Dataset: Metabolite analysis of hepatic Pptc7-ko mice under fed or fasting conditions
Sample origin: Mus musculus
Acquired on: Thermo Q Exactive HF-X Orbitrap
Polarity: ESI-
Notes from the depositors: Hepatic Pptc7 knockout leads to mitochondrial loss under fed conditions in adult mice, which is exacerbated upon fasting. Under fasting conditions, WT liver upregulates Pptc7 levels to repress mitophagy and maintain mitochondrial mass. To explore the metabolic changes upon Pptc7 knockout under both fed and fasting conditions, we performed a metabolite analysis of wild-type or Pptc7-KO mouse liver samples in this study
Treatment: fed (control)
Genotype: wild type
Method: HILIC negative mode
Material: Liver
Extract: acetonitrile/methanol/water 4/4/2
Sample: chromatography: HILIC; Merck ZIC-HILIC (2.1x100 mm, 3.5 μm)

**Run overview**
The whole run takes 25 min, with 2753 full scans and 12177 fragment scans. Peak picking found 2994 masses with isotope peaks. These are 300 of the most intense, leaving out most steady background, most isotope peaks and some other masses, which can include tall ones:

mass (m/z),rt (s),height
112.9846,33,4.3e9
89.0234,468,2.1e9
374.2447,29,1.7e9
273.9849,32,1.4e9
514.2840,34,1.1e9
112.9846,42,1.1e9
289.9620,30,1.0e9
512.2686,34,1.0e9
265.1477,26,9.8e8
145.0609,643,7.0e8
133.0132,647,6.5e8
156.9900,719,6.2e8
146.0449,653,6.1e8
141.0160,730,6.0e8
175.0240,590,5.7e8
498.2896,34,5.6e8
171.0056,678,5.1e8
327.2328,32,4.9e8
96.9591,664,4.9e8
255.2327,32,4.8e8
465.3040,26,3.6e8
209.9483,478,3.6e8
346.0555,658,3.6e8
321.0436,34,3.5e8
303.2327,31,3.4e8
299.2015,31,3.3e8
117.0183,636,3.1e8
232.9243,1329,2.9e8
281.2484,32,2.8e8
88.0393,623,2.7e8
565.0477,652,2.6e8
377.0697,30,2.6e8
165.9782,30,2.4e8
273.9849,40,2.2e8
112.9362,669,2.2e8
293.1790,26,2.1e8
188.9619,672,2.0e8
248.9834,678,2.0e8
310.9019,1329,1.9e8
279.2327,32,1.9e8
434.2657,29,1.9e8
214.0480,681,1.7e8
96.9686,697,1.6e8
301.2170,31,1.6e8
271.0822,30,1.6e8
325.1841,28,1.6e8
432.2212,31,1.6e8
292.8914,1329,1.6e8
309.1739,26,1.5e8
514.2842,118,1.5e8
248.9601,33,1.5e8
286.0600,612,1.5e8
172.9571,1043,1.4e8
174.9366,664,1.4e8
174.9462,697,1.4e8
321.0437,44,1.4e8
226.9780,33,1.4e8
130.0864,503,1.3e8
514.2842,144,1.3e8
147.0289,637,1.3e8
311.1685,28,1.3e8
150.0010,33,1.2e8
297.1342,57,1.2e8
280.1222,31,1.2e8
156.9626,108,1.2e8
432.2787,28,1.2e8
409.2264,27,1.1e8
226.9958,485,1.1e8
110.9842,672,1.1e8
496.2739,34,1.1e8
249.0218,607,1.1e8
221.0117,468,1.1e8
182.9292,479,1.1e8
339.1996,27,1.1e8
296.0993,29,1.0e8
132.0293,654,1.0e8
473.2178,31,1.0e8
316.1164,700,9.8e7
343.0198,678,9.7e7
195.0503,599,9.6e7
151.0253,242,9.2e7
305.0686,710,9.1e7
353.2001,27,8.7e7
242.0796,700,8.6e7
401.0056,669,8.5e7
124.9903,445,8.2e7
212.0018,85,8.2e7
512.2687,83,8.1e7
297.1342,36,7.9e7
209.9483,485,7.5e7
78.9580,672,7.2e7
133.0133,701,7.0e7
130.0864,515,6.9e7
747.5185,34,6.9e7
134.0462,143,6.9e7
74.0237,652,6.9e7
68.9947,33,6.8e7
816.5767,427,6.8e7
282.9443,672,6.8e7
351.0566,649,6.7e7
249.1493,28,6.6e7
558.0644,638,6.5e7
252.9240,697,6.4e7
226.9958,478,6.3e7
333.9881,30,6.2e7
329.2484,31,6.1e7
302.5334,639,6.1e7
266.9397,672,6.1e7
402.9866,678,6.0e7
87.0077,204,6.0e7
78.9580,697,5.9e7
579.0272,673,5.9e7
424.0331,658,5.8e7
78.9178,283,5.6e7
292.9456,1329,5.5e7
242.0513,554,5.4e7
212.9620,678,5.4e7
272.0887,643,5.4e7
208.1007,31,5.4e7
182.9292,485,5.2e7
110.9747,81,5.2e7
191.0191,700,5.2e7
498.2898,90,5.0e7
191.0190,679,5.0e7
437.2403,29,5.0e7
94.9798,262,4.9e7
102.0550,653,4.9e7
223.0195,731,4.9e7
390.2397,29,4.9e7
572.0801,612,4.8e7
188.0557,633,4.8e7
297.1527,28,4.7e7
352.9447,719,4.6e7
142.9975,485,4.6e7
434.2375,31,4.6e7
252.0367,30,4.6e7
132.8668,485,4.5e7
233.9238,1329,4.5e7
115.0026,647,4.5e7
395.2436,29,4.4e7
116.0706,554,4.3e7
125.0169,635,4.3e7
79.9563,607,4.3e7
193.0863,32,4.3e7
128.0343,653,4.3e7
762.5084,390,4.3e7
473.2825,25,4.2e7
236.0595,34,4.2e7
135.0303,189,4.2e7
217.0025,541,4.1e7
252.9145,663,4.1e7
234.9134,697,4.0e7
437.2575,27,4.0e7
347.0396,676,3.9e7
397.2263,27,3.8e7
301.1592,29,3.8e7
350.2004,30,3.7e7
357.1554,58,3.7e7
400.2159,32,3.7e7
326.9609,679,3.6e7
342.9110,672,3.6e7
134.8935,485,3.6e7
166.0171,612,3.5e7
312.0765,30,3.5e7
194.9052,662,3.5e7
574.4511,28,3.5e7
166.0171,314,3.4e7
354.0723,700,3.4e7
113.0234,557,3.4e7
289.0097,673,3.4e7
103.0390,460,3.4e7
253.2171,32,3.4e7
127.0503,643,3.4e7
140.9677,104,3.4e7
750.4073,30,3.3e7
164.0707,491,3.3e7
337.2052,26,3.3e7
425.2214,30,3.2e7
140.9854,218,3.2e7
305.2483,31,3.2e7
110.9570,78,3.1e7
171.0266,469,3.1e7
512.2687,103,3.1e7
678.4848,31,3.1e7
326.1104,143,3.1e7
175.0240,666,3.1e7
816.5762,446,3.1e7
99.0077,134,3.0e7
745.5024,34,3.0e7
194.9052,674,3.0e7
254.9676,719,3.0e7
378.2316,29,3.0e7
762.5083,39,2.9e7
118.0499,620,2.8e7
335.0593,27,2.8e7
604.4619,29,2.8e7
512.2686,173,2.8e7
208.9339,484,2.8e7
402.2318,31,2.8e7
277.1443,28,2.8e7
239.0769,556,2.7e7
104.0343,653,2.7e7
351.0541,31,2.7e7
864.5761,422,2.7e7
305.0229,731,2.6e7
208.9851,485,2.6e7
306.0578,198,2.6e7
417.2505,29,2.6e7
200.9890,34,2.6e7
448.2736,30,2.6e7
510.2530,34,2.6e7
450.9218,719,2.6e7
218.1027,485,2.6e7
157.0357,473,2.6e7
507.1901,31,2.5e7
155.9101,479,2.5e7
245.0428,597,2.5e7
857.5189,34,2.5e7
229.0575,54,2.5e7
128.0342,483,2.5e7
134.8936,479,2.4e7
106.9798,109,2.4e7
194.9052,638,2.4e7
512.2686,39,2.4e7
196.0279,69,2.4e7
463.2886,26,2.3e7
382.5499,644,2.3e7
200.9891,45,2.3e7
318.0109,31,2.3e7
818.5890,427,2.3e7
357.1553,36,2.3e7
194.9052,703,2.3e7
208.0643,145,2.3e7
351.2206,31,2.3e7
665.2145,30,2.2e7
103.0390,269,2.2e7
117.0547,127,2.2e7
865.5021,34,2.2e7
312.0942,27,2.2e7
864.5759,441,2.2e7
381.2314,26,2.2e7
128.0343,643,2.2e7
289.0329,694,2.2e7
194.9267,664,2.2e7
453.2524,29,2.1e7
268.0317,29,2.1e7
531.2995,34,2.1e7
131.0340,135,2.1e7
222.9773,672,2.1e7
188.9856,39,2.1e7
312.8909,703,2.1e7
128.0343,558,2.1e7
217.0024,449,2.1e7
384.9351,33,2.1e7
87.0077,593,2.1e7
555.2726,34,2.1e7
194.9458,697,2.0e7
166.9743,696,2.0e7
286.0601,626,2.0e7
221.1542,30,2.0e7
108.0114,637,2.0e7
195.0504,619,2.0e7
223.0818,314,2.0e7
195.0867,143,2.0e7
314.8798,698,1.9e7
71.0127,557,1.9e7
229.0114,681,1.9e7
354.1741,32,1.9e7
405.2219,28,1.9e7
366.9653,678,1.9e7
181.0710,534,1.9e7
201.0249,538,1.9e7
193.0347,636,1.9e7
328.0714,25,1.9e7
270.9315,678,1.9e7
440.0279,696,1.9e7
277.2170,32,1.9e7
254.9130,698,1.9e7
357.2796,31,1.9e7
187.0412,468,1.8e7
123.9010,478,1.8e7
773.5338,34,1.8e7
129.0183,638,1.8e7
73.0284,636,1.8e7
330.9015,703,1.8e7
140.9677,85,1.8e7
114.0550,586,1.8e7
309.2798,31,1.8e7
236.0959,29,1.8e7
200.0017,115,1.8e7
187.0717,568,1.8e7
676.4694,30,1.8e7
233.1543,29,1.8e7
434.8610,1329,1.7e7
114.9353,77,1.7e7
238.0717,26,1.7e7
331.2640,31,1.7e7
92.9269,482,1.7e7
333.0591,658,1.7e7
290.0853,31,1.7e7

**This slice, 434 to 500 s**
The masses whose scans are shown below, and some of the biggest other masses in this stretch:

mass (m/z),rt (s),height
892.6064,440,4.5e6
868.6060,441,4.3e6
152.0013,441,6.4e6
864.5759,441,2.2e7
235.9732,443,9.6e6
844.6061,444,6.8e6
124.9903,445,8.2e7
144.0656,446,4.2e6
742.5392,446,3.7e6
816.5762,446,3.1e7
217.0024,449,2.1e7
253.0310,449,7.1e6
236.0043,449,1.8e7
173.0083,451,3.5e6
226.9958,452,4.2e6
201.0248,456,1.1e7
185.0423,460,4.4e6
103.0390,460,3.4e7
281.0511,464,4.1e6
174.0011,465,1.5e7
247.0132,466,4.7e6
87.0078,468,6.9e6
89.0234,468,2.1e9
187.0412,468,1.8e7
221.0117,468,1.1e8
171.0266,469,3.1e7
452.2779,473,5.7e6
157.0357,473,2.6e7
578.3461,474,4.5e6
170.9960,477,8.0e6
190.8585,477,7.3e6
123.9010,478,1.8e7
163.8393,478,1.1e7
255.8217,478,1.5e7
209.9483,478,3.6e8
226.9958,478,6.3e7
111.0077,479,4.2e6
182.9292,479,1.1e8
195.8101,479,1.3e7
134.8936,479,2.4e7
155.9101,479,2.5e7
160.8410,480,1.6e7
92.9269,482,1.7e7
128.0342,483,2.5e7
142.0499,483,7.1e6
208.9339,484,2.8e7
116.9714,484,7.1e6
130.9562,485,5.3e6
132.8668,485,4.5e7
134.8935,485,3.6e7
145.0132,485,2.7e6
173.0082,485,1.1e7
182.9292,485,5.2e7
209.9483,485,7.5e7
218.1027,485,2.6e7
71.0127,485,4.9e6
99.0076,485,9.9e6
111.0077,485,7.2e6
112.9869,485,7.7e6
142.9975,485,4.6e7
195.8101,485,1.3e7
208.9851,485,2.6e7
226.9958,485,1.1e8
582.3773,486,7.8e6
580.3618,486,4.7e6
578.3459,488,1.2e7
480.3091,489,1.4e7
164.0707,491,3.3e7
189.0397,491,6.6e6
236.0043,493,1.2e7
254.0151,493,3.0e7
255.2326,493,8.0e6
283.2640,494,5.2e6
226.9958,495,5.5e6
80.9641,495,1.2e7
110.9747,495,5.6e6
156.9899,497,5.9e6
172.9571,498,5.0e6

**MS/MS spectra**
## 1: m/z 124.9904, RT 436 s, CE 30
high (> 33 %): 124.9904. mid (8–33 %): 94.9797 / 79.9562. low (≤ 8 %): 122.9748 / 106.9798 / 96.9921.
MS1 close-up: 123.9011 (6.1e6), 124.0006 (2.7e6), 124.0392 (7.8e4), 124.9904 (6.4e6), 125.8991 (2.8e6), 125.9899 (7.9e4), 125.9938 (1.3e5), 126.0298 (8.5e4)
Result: Likely inorganic or metal-containing ion. (p = 0.80)

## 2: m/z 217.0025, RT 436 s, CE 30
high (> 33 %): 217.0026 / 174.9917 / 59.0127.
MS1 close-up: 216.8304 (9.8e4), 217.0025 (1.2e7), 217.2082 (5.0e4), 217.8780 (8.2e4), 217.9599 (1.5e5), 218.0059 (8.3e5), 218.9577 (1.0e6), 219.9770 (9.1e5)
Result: C4H9O8S-; most likely C3H8O6S as [M+HCOO]-. No structure assigned. (p = 0.88). Likely class: Organic sulfuric acids and derivatives. Another ion of the same compound would help confirm this.
Assigned peaks: 59.0127: C2H3O2-; 217.0026: C4H9O8S- precursor

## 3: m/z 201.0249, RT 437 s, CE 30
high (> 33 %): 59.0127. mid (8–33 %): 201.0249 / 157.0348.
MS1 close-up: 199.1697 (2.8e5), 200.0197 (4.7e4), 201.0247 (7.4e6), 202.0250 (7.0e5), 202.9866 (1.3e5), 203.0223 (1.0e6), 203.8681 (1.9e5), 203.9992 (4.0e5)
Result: Precursor loses CO2 to 157.0348.

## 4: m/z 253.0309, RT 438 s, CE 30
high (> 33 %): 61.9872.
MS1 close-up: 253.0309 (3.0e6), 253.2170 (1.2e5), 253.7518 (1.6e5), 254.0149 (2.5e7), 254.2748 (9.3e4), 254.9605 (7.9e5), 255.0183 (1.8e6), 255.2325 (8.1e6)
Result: Likely inorganic or metal-containing ion. This scan alone may not settle the call. (p = 0.78)

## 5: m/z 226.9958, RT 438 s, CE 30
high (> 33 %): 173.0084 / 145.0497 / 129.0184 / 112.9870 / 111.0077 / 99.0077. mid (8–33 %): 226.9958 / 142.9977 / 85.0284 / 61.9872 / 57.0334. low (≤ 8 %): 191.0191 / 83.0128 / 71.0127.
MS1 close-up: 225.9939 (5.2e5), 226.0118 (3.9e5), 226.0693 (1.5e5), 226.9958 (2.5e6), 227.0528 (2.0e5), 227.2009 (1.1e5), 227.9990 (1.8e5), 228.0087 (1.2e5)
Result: Best ion formula, uncertain: C6H8ClO7-. (p = 0.81).
Assigned peaks: 57.0334: C3H5O-; 71.0127: C3H3O2-; 83.0128: C4H3O2-; 85.0284: C4H5O2-; 99.0077: C4H3O3-; 111.0077: C5H3O3-; 112.9870: C4HO4-; 129.0184: C5H5O4-; 142.9977: C5H3O5-; 173.0084: C6H5O6-; 191.0191: C6H7O7-; 226.9958: C6H8ClO7- precursor

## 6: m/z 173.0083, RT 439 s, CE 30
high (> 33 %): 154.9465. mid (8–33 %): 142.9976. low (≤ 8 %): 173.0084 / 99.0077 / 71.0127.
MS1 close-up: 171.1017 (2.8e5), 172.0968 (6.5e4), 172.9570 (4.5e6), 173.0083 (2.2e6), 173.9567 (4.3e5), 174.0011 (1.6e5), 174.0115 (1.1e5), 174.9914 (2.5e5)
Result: Best ion formula, uncertain: C6H5O6-. This spectrum alone may not be enough to confirm it. Some main peaks are unassigned, so the spectrum may be mixed. The spectrum may be mixed.

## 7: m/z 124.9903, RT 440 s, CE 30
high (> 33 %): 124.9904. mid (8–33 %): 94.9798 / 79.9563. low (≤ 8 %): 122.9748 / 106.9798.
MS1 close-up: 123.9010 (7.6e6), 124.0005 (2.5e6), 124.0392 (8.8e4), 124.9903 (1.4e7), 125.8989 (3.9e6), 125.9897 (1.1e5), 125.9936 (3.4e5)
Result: Likely inorganic or metal-containing ion. (p = 0.80)

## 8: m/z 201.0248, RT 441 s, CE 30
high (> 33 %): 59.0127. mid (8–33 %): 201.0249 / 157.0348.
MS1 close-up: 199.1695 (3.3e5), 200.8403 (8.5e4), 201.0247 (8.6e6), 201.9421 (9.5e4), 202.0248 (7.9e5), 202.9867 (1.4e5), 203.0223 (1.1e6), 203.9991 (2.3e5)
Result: Precursor loses CO2 to 157.0348.

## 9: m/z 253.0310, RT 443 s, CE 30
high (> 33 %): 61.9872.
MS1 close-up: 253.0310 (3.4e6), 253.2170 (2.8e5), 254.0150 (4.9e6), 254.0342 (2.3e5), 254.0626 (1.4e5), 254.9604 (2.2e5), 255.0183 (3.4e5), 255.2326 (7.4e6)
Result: Likely inorganic or metal-containing ion. This scan alone may not settle the call. (p = 0.78)

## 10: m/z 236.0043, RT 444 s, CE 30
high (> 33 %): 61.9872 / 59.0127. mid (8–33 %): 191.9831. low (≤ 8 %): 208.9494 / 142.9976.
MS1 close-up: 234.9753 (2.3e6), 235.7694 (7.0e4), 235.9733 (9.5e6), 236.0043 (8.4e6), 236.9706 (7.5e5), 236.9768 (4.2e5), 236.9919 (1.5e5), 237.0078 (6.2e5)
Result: Ranked ion formulas (unconfirmed): C6H6NO9-, score 0.76; C7H10NO4S2-, score 0.23. If C6H6NO9-: fragment formulas: 142.9976 C5H3O5-, 59.0127 C2H3O2-. The spectrum may be mixed.

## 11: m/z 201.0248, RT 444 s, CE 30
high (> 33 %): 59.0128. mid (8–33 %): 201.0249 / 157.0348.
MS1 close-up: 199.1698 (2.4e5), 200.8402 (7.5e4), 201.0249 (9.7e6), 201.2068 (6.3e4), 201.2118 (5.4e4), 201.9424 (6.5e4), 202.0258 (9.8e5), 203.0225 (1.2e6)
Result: Precursor loses CO2 to 157.0348.

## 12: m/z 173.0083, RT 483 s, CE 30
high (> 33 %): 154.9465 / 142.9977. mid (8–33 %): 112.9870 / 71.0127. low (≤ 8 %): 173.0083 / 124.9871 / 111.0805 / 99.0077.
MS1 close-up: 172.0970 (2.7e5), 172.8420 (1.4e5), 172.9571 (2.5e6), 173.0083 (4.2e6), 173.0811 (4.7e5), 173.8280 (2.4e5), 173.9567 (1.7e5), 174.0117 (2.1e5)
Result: Ion formula C6H5O6-; adduct and structure open. (p = 1.00). Likely class: Lactones.
Assigned peaks: 71.0127: C3H3O2-; 99.0077: C4H3O3-; 112.9870: C4HO4-; 142.9977: C5H3O5-; 173.0083: C6H5O6- precursor

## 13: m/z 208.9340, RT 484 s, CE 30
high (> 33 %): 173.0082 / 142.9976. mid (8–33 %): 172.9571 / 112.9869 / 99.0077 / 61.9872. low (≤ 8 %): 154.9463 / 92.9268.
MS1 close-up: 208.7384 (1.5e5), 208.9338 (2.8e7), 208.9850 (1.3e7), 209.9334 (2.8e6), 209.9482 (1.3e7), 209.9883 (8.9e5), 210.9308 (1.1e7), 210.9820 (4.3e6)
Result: Precursor loses HCl to 172.9571.

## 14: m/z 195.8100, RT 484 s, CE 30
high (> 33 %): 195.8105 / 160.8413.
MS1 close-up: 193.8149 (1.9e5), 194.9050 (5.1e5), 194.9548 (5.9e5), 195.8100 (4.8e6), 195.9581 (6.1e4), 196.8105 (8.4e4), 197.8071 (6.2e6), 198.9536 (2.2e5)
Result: Likely inorganic or metal-containing ion. This scan alone may not settle the call. (p = 0.78)

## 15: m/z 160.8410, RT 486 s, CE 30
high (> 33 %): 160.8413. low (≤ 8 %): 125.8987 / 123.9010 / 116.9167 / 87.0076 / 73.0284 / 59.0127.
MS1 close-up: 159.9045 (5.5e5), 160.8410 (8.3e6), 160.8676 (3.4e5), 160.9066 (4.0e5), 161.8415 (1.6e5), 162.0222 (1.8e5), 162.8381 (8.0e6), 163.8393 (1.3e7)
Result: Not annotated.

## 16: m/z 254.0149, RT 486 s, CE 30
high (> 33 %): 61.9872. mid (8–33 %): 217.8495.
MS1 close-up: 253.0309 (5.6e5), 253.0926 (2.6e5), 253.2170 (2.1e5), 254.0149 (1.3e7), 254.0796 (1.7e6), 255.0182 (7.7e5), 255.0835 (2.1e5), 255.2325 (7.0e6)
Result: Ranked ion formulas (unconfirmed): C7H12NO5S2-, score 0.14.

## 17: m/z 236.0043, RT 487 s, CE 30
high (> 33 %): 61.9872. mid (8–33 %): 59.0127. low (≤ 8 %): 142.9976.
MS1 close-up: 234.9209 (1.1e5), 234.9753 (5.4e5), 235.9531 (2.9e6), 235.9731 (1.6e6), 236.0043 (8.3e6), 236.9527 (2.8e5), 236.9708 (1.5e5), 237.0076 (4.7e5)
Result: Ranked ion formulas (unconfirmed): C6H6NO9-, score 0.72; C7H10NO4S2-, score 0.27. If C6H6NO9-: fragments: 142.9976 C5H3O5-, 59.0127 C2H3O2-.

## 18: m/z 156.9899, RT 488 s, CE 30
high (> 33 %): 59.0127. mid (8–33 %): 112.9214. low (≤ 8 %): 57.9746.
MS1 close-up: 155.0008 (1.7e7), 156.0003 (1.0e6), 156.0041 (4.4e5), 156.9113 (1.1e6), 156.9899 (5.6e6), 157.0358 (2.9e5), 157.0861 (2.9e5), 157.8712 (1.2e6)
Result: Precursor loses H3PO4 to 59.0127.

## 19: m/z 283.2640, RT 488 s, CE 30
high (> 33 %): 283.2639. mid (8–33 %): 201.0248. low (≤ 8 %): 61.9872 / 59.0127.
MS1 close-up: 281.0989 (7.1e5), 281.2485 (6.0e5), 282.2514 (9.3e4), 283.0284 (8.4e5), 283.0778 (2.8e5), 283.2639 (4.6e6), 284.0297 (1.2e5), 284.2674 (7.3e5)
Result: Ion formula C18H35O2-; adduct and structure open.

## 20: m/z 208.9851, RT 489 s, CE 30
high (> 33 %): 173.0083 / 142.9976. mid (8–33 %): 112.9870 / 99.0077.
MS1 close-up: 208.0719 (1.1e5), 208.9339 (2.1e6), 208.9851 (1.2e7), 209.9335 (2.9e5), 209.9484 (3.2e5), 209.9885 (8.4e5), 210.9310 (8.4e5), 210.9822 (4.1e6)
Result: Likely Dehydroascorbic acid, O=C1OC(C(O)CO)C(=O)C1=O (C6H6O6, [M+Cl]-). (p = 0.80).
Assigned peaks: 99.0077: C4H3O3-; 112.9870: C4HO4- from *C1OC(=O)C(=O)C1=O; 142.9976: C5H3O5- from *C(O)C1OC(=O)C(=O)C1=O; 173.0083: C6H5O6-
Candidates for C6H6O6 [M+Cl]-, with the chance of each: 80% Dehydroascorbic acid, O=C1OC(C(O)CO)C(=O)C1=O; 20% other

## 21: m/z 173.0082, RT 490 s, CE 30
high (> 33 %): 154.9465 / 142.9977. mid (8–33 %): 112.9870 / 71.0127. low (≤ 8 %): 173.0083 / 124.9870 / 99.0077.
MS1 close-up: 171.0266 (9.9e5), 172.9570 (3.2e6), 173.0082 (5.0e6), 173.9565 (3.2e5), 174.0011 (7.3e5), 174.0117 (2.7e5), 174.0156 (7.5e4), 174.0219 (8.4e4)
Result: Ion formula C6H5O6-; adduct and structure open. (p = 1.00). Likely class: Lactones.
Assigned peaks: 71.0127: C3H3O2-; 99.0077: C4H3O3-; 112.9870: C4HO4-; 142.9977: C5H3O5-; 173.0083: C6H5O6- precursor

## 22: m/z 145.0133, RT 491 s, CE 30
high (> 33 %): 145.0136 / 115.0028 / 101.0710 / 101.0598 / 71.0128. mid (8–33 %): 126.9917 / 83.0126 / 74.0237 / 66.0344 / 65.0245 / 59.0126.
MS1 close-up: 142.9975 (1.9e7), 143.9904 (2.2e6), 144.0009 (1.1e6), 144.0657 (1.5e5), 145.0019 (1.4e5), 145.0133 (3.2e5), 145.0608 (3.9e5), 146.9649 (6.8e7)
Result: Best ion formula, uncertain: C5H5O5-. The spectrum may be mixed.

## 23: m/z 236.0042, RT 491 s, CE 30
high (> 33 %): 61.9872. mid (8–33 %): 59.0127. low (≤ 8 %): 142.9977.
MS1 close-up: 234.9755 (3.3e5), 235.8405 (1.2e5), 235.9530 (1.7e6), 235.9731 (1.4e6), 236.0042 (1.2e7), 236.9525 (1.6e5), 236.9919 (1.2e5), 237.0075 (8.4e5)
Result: Ranked ion formulas (unconfirmed): C6H6NO9-, score 0.79; C7H10NO4S2-, score 0.20. If C6H6NO9-: assigned ions: 142.9977 C5H3O5-, 59.0127 C2H3O2-.

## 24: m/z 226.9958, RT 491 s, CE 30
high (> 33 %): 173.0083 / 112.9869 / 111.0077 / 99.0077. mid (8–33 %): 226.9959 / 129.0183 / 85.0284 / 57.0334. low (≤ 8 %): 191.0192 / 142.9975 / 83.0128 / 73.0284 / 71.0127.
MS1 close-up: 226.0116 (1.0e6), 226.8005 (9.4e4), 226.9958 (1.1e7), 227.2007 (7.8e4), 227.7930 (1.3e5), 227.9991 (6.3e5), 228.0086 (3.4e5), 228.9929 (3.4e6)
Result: C6H8ClO7-; most likely C6H9ClO7 as [M-H]-. No structure assigned. (p = 0.81).
Assigned peaks: 57.0334: C3H5O-; 71.0127: C3H3O2-; 83.0128: C4H3O2-; 85.0284: C4H5O2-; 99.0077: C4H3O3-; 111.0077: C5H3O3-; 112.9869: C4HO4-; 129.0183: C5H5O4-; 142.9975: C5H3O5-; 173.0083: C6H5O6-; 191.0192: C6H7O7-; 226.9959: C6H8ClO7- precursor
Candidates, with the chance of each: 8% O=C1OC(C(O)CO)C2(O)OC12O as [M+Cl]-; 7% 5-[(1S)-1,2-dihydroxyethyl]-4-hydroperoxyoxolane-2,3-dione, O=C1OC(C(O)CO)C(OO)C1=O as [M+Cl]-; 6% 5-[(1S)-1,2-dihydroxyethyl]-3,3-dihydroxyoxolane-2,4-dione, O=C1OC(C(O)CO)C(=O)C1(O)O as [M+Cl]-; 4% O=C(O)C(O)C(O)C(Cl)C(O)C(=O)O as [M-H]- (in silico); 75% other

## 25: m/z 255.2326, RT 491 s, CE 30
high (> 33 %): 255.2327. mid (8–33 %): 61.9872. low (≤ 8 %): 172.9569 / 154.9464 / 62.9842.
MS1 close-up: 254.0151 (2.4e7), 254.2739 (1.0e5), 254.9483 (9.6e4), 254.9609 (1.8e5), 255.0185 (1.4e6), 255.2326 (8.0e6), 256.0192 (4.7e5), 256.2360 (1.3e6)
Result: Ion formula C16H31O2-; adduct and structure open.

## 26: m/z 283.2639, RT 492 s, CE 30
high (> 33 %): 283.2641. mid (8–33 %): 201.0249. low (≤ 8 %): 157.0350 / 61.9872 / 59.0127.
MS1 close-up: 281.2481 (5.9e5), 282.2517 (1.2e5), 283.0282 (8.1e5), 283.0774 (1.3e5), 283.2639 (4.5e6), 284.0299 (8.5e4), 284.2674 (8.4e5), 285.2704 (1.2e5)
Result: Ion formula C18H35O2-; adduct and structure open.

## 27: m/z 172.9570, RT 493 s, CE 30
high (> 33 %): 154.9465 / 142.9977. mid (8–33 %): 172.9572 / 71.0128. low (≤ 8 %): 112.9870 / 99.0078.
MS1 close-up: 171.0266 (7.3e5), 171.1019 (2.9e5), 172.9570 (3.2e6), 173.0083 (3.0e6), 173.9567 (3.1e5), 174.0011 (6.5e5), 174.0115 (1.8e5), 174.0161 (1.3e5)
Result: Likely inorganic or metal-containing ion. (p = 0.80)

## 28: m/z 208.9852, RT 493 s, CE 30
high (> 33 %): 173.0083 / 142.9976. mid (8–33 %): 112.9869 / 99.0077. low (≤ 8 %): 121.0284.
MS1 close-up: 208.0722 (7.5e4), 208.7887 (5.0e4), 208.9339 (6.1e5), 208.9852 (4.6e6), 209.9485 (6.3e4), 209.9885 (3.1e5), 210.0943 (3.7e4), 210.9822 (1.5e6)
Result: Appears at about the same time as scan 24, and together they fit one molecule, C6H9ClO7, as [M-H]- there and [M-H-H2O]- here. Going by this scan only: Likely Dehydroascorbic acid, O=C1OC(C(O)CO)C(=O)C1=O (C6H6O6, [M+Cl]-). (p = 0.80).
Assigned peaks: 99.0077: C4H3O3-; 112.9869: C4HO4- from *C1OC(=O)C(=O)C1=O; 142.9976: C5H3O5- from *C(O)C1OC(=O)C(=O)C1=O; 173.0083: C6H5O6-
Candidates for C6H6O6 [M+Cl]-, with the chance of each: 80% Dehydroascorbic acid, O=C1OC(C(O)CO)C(=O)C1=O; 20% other

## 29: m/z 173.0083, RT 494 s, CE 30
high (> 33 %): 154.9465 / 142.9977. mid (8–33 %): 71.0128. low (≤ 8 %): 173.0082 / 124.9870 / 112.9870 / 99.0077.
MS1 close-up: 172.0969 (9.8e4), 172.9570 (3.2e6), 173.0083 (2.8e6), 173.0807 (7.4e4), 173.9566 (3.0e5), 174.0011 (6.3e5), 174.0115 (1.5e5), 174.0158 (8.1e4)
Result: Ion formula C6H5O6-; adduct and structure open. Some main peaks are unassigned, so the spectrum may be mixed. The spectrum may be mixed.

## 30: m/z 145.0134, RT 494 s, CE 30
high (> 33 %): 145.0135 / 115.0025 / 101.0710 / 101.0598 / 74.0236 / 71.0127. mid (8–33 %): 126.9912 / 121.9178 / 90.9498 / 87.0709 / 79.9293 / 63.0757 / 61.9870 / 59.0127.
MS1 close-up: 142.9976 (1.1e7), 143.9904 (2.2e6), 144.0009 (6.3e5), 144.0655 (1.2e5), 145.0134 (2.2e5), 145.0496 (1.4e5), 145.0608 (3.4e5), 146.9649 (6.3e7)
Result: Precursor loses CH2O to 115.0025, C2H2O3 to 71.0127. The spectrum may be mixed.

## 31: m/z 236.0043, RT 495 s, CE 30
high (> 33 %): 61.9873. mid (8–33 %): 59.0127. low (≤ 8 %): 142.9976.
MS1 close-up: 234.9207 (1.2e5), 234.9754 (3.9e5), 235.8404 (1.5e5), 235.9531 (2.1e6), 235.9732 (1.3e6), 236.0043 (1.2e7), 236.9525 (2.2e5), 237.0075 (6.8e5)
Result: Ranked ion formulas (unconfirmed): C6H6NO9-, score 0.77; C7H10NO4S2-, score 0.22. If C6H6NO9-: peaks explained: 142.9976 C5H3O5-, 59.0127 C2H3O2-.

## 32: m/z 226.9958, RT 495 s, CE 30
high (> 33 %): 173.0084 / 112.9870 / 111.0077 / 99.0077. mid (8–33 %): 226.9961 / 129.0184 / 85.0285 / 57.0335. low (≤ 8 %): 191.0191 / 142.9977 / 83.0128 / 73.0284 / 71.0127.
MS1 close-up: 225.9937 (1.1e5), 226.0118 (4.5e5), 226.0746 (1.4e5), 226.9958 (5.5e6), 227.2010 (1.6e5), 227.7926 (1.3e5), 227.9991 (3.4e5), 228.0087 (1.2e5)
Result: C6H8ClO7-; most likely C6H9ClO7 as [M-H]-. No structure assigned. (p = 0.81).
Assigned peaks: 57.0335: C3H5O-; 71.0127: C3H3O2-; 73.0284: C3H5O2-; 83.0128: C4H3O2-; 85.0285: C4H5O2-; 99.0077: C4H3O3-; 111.0077: C5H3O3-; 112.9870: C4HO4-; 129.0184: C5H5O4-; 142.9977: C5H3O5-; 173.0084: C6H5O6-; 191.0191: C6H7O7-; 226.9961: C6H8ClO7- precursor
Candidates, with the chance of each: 8% O=C1OC(C(O)CO)C2(O)OC12O as [M+Cl]-; 7% 5-[(1S)-1,2-dihydroxyethyl]-4-hydroperoxyoxolane-2,3-dione, O=C1OC(C(O)CO)C(OO)C1=O as [M+Cl]-; 6% 5-[(1S)-1,2-dihydroxyethyl]-3,3-dihydroxyoxolane-2,4-dione, O=C1OC(C(O)CO)C(=O)C1(O)O as [M+Cl]-; 4% O=C(O)C(O)C(O)C(Cl)C(O)C(=O)O as [M-H]- (in silico); 75% other

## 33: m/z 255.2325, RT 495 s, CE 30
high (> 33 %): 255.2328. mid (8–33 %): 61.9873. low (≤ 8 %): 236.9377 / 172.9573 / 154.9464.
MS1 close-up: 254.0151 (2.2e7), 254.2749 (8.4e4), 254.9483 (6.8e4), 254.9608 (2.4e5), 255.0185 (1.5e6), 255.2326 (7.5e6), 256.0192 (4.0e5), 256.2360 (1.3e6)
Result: Ion formula C16H31O2-; adduct and structure open.

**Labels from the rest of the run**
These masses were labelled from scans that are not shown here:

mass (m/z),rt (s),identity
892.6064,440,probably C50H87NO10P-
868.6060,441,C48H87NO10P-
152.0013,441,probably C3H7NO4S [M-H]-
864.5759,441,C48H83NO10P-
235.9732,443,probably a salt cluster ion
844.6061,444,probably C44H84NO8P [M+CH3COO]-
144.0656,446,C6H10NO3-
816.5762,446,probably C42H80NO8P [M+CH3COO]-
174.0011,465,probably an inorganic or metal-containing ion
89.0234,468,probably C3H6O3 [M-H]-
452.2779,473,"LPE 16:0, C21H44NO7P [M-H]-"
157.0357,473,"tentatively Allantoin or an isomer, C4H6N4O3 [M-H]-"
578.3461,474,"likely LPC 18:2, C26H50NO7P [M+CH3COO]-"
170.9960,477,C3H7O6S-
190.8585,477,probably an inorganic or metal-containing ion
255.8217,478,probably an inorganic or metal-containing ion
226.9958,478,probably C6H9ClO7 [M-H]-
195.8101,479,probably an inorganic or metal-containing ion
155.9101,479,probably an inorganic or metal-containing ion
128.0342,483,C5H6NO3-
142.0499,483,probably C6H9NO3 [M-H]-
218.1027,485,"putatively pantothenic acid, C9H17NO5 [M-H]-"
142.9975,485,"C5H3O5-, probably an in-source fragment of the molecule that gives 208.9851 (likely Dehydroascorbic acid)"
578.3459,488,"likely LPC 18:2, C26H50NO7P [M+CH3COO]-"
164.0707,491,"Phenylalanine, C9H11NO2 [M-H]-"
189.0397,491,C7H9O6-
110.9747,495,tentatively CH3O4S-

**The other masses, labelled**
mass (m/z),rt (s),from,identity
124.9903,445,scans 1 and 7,probably an inorganic or metal-containing ion
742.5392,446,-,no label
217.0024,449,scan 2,probably C3H8O6S [M+HCOO]-
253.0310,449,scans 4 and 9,probably an inorganic or metal-containing ion
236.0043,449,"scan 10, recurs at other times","no label (perhaps background, or a peak's tail)"
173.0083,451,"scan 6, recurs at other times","tentatively C6H5O6- (the spectrum may be mixed) (perhaps background, or a peak's tail)"
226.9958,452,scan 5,tentatively C6H8ClO7-
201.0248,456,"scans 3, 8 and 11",no label
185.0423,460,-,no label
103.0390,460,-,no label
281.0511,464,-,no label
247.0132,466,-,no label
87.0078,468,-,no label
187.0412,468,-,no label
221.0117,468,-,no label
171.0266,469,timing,probably [M-H+CH3COONa]- of the molecule that gives 89.0234 (C3H6O3)
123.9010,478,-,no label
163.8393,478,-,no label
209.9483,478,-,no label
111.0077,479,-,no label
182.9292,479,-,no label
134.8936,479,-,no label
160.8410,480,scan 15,no label
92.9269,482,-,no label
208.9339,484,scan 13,no label
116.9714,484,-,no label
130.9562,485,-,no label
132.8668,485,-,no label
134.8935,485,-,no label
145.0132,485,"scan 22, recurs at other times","tentatively C5H5O5- (the spectrum may be mixed) (perhaps background, or a peak's tail)"
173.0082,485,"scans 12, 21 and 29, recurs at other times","C6H5O6- (perhaps background, or a peak's tail)"
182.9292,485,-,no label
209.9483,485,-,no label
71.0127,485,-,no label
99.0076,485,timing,probably an in-source fragment of the molecule that gives 208.9851 (likely Dehydroascorbic acid)
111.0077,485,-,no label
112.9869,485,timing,probably an in-source fragment of the molecule that gives 208.9851 (likely Dehydroascorbic acid)
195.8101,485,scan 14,probably an inorganic or metal-containing ion
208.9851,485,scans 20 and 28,"likely Dehydroascorbic acid, C6H6O6 [M+Cl]-"
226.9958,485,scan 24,probably C6H9ClO7 [M-H]-
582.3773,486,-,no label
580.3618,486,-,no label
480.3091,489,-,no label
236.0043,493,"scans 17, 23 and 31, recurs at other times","no label (perhaps background, or a peak's tail)"
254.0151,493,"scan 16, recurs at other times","no label (perhaps background, or a peak's tail)"
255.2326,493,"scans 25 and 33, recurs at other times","probably C16H31O2- (perhaps background, or a peak's tail)"
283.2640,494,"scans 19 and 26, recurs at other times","probably C18H35O2- (perhaps background, or a peak's tail)"
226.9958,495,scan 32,probably C6H9ClO7 [M-H]-
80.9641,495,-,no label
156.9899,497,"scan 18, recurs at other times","no label (perhaps background, or a peak's tail)"
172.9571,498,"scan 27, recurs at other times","probably an inorganic or metal-containing ion (perhaps background, or a peak's tail)"

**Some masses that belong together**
- At 468 s, 2 masses probably come from one molecule, C3H6O3: 89.0234 [M-H]- and 171.0266 [M-H+CH3COONa]-.
- At 485 s, 4 masses probably come from one molecule, likely Dehydroascorbic acid (C6H6O6): 208.9851 [M+Cl]-, 99.0076 fragment, 112.9869 fragment and 142.9975 fragment.